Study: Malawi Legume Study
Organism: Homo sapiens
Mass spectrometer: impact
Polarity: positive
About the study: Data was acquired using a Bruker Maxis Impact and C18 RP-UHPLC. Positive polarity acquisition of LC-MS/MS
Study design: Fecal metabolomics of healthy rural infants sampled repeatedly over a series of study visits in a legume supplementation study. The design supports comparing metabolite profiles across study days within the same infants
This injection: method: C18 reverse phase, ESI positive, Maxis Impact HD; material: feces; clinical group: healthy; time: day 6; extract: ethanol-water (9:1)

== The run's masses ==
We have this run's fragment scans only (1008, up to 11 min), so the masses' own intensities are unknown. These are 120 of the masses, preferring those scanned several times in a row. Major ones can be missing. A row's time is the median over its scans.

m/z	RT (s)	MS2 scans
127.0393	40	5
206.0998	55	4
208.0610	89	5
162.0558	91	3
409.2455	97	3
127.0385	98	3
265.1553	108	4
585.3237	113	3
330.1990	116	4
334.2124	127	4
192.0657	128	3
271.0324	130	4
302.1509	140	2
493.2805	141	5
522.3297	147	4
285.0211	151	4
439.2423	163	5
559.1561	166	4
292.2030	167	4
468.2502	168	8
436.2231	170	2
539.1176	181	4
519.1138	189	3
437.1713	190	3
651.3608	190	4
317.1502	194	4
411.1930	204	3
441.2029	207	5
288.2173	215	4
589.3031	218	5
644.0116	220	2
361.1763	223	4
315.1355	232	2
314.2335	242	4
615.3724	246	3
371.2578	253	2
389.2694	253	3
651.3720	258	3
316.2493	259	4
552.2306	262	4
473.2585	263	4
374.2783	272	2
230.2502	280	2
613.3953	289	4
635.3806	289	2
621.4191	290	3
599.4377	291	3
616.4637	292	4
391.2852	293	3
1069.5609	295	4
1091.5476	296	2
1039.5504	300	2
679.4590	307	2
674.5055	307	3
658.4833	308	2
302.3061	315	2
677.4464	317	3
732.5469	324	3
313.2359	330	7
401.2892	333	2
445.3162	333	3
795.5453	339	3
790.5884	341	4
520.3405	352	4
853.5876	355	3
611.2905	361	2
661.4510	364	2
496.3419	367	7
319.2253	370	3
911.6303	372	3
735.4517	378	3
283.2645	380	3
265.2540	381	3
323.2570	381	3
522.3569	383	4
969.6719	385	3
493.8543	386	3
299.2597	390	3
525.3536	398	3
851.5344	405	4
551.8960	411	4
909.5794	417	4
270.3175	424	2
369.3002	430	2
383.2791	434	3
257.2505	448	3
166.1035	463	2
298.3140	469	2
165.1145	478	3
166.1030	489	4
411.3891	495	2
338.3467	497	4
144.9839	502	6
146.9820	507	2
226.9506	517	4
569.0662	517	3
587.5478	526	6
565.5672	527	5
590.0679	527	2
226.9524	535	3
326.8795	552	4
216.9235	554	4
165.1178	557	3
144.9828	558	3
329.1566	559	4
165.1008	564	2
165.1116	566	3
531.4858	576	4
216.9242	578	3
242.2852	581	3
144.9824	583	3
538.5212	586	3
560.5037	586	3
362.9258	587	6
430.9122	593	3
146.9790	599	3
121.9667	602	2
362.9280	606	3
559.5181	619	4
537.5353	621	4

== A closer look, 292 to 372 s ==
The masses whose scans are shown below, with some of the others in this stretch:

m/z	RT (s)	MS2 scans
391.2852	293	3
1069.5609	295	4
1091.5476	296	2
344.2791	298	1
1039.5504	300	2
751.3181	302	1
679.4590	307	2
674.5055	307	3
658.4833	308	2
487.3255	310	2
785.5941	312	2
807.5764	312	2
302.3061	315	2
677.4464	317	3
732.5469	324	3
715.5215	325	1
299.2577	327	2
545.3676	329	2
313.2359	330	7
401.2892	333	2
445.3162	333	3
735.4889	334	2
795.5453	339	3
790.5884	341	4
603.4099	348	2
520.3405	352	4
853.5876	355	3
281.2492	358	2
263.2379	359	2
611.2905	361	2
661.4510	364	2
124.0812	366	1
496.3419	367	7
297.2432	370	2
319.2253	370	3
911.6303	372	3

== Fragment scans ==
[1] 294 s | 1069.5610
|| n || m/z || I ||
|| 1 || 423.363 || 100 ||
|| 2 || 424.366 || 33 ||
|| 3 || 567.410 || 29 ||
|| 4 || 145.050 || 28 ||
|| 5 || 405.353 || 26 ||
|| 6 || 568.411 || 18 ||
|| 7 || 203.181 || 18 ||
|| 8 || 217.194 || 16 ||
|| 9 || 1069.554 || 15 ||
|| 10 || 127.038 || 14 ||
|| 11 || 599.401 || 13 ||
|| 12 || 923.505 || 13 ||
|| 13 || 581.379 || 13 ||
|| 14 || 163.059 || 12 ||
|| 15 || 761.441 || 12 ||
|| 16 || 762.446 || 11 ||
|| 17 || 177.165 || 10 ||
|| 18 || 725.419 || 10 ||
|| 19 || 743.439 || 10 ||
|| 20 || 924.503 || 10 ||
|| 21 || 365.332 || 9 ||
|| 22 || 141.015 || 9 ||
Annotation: Losses from the precursor: C6H10O4 to 923.505. Fragments: 423.363 C30H47O+, 405.353 C30H45+, 217.194 C16H25+, 145.050 C6H9O4+. [M+H]+ of C54H84O21; a weak lead is Soyasaponin bg, CC1=C(O)C(=O)CC(OC2CC(C)(C)CC3C4=CCC5C6(C)CCC(OC7OC(C(=O)O)C(O)C(O)C7OC7OC(CO)C(O)C(O)C7OC7OC(C)C(O)C(O)C7O)C(C)(CO)C6CCC5(C)C4(C)CCC23C)O1 or something close to it. Estimated probability 0.68.

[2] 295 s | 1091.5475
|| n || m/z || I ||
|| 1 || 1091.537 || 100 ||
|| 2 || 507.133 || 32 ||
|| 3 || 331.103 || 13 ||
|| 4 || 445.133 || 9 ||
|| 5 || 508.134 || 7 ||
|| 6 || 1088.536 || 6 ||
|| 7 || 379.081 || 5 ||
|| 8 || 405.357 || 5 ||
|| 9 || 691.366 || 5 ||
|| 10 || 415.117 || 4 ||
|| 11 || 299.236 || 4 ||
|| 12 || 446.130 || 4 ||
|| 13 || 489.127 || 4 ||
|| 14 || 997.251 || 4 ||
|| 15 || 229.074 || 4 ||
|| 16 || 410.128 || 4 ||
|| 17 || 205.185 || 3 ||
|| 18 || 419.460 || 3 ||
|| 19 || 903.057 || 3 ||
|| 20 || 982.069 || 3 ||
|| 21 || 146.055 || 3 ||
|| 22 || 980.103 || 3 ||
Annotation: Appears at about the same time as scan 1, and together they fit one molecule, C54H84O21, as [M+H]+ there and [M+Na]+ here. Fragment formulas: 419.460 C30H59+, 405.357 C23H49O5+, 331.103 C14H19O9+. [M+Na]+ of C54H84O21; a weak lead is Soyasaponin bg, CC1=C(O)C(=O)CC(OC2CC(C)(C)CC3C4=CCC5C6(C)CCC(OC7OC(C(=O)O)C(O)C(O)C7OC7OC(CO)C(O)C(O)C7OC7OC(C)C(O)C(O)C7O)C(C)(CO)C6CCC5(C)C4(C)CCC23C)O1 or something close to it. Estimated probability 0.51.

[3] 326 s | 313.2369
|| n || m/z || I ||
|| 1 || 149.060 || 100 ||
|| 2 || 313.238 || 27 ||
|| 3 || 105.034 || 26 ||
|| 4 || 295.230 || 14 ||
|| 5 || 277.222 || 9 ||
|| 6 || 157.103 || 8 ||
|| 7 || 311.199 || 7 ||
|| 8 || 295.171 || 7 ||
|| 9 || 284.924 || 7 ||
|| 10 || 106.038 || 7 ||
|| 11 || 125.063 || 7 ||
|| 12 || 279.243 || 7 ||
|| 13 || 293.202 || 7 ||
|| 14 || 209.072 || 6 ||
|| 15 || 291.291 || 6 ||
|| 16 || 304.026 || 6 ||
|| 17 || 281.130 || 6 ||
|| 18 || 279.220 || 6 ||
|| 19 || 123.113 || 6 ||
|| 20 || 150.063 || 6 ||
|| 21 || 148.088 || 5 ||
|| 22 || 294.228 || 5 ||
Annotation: Assigned product ions: 149.060 C9H9O2+, 105.034 C7H5O+. Best ion formula, uncertain: C18H33O4+. Estimated probability 0.55.

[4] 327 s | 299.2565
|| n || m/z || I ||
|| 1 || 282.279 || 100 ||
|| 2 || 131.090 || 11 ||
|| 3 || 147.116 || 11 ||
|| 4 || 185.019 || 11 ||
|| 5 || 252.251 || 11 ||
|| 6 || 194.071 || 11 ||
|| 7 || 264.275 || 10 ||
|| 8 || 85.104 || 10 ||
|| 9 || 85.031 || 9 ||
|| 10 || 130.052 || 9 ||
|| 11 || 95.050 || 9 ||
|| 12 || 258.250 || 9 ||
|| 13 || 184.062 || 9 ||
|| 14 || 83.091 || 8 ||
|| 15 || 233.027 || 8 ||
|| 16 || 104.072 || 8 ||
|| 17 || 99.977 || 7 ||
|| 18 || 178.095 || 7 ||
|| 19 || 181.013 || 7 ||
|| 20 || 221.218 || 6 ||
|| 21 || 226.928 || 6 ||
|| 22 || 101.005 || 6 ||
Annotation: Best ion formula, uncertain: C18H35O3+. A better scan would help confirm this. Some main peaks are unassigned, so the spectrum may be mixed.

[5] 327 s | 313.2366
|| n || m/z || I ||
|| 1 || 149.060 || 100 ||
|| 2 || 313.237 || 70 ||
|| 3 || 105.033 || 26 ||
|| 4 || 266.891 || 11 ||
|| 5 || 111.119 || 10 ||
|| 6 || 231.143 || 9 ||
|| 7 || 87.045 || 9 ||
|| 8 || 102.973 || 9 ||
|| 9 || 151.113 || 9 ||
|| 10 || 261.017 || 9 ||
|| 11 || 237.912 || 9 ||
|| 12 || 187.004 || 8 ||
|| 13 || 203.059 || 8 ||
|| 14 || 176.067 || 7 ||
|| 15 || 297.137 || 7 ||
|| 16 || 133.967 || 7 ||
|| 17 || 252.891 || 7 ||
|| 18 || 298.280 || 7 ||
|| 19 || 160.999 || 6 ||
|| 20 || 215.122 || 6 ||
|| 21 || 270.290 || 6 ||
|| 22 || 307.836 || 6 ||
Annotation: Best ion formula, uncertain: C18H33O4+. A better scan would help confirm this. Estimated probability 0.81.

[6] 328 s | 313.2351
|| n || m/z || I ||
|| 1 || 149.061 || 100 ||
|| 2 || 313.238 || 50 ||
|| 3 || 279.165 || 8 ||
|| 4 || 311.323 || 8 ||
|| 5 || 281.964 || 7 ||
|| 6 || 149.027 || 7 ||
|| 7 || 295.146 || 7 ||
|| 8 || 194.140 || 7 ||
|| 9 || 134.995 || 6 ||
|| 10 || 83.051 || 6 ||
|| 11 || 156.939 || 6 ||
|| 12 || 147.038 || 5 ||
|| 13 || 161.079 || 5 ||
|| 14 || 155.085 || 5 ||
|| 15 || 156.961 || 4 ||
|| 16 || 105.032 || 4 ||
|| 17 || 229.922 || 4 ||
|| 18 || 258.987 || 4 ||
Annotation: Best ion formula, uncertain: C18H33O4+. A better scan would help confirm this. Estimated probability 0.81.

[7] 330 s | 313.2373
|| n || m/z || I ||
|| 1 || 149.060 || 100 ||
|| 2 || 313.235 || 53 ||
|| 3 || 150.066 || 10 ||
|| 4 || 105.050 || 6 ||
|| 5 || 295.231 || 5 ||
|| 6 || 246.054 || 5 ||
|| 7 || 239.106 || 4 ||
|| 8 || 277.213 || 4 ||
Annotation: Best ion formula, uncertain: C18H33O4+. A better scan would help confirm this. Estimated probability 0.82.

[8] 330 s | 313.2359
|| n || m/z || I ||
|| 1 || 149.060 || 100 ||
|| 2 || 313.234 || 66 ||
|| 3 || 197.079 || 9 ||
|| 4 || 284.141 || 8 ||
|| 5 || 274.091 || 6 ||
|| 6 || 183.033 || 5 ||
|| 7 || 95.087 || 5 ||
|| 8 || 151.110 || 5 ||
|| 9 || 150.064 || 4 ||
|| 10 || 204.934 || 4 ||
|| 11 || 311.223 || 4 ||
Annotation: Ranked ion formulas (unconfirmed): C18H33O4+ 0.22. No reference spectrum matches.

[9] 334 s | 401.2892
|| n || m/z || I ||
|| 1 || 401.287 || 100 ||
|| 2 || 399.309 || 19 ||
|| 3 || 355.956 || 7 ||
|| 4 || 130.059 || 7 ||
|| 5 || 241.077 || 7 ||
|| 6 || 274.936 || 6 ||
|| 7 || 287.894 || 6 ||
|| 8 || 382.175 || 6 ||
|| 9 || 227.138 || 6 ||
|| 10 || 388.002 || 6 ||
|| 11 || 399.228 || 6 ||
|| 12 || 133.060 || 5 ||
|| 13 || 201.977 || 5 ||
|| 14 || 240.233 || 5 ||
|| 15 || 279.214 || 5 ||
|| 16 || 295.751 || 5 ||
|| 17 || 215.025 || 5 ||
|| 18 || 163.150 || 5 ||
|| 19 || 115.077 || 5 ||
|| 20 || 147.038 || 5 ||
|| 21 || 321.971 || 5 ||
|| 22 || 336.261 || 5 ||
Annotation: Low-mass fragments fit 115.077 C6H11O2+. No formula scored well. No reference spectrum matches.

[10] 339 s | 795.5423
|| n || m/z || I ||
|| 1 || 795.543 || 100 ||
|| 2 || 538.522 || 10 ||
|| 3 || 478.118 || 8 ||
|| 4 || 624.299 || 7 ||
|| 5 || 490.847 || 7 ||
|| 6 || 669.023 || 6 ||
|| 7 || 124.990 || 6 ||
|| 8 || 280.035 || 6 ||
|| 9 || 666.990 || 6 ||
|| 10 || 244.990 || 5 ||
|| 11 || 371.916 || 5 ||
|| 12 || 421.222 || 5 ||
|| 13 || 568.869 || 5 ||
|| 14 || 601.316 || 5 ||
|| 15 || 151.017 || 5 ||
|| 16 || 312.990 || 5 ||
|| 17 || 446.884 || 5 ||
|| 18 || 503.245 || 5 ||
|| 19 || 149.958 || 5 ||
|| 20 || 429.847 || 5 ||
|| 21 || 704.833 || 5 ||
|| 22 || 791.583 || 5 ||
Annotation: Best ion formula, uncertain: C39H80NaO14+. This ion alone may not settle the call.

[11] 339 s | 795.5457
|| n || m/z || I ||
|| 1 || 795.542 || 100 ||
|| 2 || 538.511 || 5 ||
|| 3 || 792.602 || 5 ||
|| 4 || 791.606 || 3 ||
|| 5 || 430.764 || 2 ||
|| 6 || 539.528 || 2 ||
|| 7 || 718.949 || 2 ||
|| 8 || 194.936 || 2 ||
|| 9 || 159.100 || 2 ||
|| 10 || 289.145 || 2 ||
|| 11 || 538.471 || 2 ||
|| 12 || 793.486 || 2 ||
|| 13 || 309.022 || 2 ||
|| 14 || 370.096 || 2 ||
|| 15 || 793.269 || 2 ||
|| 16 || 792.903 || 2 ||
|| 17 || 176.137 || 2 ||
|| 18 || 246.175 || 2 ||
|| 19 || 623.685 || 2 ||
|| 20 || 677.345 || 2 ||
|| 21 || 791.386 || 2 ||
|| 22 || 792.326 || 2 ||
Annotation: Best ion formula, uncertain: C39H80NaO14+. This ion alone may not settle the call.

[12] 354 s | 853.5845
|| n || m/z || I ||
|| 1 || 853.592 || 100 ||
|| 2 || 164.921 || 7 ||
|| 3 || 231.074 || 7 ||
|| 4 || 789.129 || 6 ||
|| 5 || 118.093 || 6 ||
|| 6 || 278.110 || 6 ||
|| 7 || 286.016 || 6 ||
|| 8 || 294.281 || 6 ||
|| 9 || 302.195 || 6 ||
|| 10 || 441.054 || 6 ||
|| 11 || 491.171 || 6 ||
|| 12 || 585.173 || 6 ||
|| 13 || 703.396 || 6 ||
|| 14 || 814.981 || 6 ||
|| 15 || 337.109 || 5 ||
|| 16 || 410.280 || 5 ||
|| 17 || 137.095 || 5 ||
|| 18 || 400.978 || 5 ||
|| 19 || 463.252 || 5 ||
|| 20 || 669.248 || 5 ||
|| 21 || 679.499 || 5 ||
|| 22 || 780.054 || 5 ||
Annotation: Best ion formula, uncertain: C42H86NaO15+. This ion alone may not settle the call.

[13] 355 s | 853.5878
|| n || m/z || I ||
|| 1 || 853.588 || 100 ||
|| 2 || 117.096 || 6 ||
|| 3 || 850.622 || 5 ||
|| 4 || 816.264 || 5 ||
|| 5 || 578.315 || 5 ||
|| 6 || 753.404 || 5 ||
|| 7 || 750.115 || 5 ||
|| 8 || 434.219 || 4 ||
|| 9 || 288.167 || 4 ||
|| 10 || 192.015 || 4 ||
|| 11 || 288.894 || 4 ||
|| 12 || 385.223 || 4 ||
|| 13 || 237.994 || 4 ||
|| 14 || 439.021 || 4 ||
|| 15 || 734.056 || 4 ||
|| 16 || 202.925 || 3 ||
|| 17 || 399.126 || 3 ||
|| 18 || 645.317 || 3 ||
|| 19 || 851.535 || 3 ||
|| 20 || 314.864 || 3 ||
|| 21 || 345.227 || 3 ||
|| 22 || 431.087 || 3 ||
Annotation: Composition C42H86NaO15+; not identified further. This ion alone may not settle the call.

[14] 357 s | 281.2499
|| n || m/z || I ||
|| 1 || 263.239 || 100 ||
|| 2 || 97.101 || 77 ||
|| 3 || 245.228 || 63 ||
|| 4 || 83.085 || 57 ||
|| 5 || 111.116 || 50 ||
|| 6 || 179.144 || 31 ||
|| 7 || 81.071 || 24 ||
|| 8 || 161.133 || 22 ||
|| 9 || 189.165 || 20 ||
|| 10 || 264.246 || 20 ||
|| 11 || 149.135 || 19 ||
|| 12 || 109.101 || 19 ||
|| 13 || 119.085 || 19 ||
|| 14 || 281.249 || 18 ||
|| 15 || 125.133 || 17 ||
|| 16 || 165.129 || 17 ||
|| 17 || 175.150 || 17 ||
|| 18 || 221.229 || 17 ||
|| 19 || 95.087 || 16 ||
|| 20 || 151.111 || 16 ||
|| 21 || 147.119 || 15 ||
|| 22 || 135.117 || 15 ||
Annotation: Losses from the precursor: H2O to 263.239, 2 H2O to 245.228, C2H4O2 to 221.229. Fragment formulas: 263.239 C18H31O+, 245.228 C18H29+, 97.101 C7H13+, 83.085 C6H11+. Tentatively the lipid FA 18:2 (C18H32O2, [M+H]+). Estimated probability 0.54.

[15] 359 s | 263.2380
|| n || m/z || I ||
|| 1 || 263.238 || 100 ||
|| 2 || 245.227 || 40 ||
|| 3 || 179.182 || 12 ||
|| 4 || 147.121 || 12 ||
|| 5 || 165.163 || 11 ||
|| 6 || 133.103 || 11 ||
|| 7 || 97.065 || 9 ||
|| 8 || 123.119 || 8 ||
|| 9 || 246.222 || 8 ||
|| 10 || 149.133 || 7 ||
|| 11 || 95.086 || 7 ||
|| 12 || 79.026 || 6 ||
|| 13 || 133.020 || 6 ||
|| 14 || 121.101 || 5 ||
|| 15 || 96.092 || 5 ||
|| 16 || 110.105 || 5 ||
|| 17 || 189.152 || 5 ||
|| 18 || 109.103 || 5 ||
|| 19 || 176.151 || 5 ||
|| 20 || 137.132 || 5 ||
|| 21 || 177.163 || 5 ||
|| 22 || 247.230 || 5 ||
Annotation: Comes out with scan 14, and together they fit one molecule, C18H32O2, as [M+H]+ there and [M+H-H2O]+ here. So this ion is probably C18H31O+.

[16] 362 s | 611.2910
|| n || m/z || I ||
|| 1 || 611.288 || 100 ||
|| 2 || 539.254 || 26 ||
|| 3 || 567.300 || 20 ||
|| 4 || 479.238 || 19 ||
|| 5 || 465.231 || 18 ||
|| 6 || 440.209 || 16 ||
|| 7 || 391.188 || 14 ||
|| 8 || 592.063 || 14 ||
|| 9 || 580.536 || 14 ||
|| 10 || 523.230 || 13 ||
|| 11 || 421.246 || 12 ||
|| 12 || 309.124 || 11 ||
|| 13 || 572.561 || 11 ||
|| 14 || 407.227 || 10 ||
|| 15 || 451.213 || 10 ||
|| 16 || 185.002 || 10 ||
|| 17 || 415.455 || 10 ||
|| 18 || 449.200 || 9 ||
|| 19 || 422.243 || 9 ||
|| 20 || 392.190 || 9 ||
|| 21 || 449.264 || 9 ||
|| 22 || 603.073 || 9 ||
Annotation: Losses from the precursor: CO2 to 567.300, C6H10O4 to 465.231. Best ion formula, uncertain: C35H39N4O6+. A better scan would help confirm this.

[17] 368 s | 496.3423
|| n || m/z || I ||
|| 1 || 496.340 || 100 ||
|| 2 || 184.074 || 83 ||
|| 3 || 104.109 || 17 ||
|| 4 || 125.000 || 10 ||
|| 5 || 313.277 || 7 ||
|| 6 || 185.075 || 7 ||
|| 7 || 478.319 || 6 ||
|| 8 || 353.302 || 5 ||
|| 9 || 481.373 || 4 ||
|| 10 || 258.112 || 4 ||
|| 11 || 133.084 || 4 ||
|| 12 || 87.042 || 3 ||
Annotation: Composition C24H51NO7P+; not identified further. A better scan would help confirm this. Estimated probability 0.96.

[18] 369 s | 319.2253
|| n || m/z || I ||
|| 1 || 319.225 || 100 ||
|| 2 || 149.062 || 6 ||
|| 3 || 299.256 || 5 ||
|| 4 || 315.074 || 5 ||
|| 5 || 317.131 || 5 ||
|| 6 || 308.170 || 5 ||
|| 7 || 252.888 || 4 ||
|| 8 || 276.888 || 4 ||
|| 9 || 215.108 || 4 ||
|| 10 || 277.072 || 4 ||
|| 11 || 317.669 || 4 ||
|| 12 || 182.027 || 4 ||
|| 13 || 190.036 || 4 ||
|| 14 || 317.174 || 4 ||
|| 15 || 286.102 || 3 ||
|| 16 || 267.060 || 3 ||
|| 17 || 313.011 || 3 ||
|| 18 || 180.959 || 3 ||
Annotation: Best ion formula, uncertain: C20H31O3+. A better scan would help confirm this.

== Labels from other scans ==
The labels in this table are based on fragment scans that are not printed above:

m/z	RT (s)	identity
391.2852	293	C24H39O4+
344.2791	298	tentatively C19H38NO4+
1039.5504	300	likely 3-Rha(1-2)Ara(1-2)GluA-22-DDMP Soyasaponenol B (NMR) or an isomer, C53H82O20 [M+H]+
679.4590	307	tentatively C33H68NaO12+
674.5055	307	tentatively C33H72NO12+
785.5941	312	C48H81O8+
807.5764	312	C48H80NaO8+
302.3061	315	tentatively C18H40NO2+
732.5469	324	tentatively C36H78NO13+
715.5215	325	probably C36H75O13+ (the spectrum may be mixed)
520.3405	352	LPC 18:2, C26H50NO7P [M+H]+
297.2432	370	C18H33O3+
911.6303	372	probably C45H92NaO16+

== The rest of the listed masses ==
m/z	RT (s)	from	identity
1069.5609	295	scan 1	tentatively Soyasaponin bg or an isomer, C54H84O21 [M+H]+
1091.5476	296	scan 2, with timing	probably [M+Na]+ of the molecule that gives 1069.5609 (tentatively Soyasaponin bg or an isomer)
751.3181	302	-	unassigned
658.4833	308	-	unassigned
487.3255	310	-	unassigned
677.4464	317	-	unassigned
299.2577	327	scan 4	tentatively C18H35O3+ (the spectrum may be mixed)
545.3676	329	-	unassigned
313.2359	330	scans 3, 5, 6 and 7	tentatively C18H33O4+
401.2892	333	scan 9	unassigned
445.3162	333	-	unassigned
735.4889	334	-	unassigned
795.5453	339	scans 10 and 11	tentatively C39H80NaO14+
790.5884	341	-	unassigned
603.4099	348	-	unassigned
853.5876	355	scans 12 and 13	tentatively C42H86NaO15+
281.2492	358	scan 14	tentatively FA 18:2, C18H32O2 [M+H]+
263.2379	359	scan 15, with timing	probably [M+H-H2O]+ of the molecule that gives 281.2492 (tentatively FA 18:2)
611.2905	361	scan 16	tentatively C35H39N4O6+
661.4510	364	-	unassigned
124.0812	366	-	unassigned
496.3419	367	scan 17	probably C24H51NO7P+
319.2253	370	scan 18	tentatively C20H31O3+

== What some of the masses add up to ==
- At 295 s, 2 masses probably come from one molecule, tentatively Soyasaponin bg or an isomer (C54H84O21): 1069.5609 [M+H]+ and 1091.5476 [M+Na]+.
- At 358 s, 2 masses probably come from one molecule, tentatively FA 18:2 (C18H32O2): 281.2492 [M+H]+ and 263.2379 [M+H-H2O]+.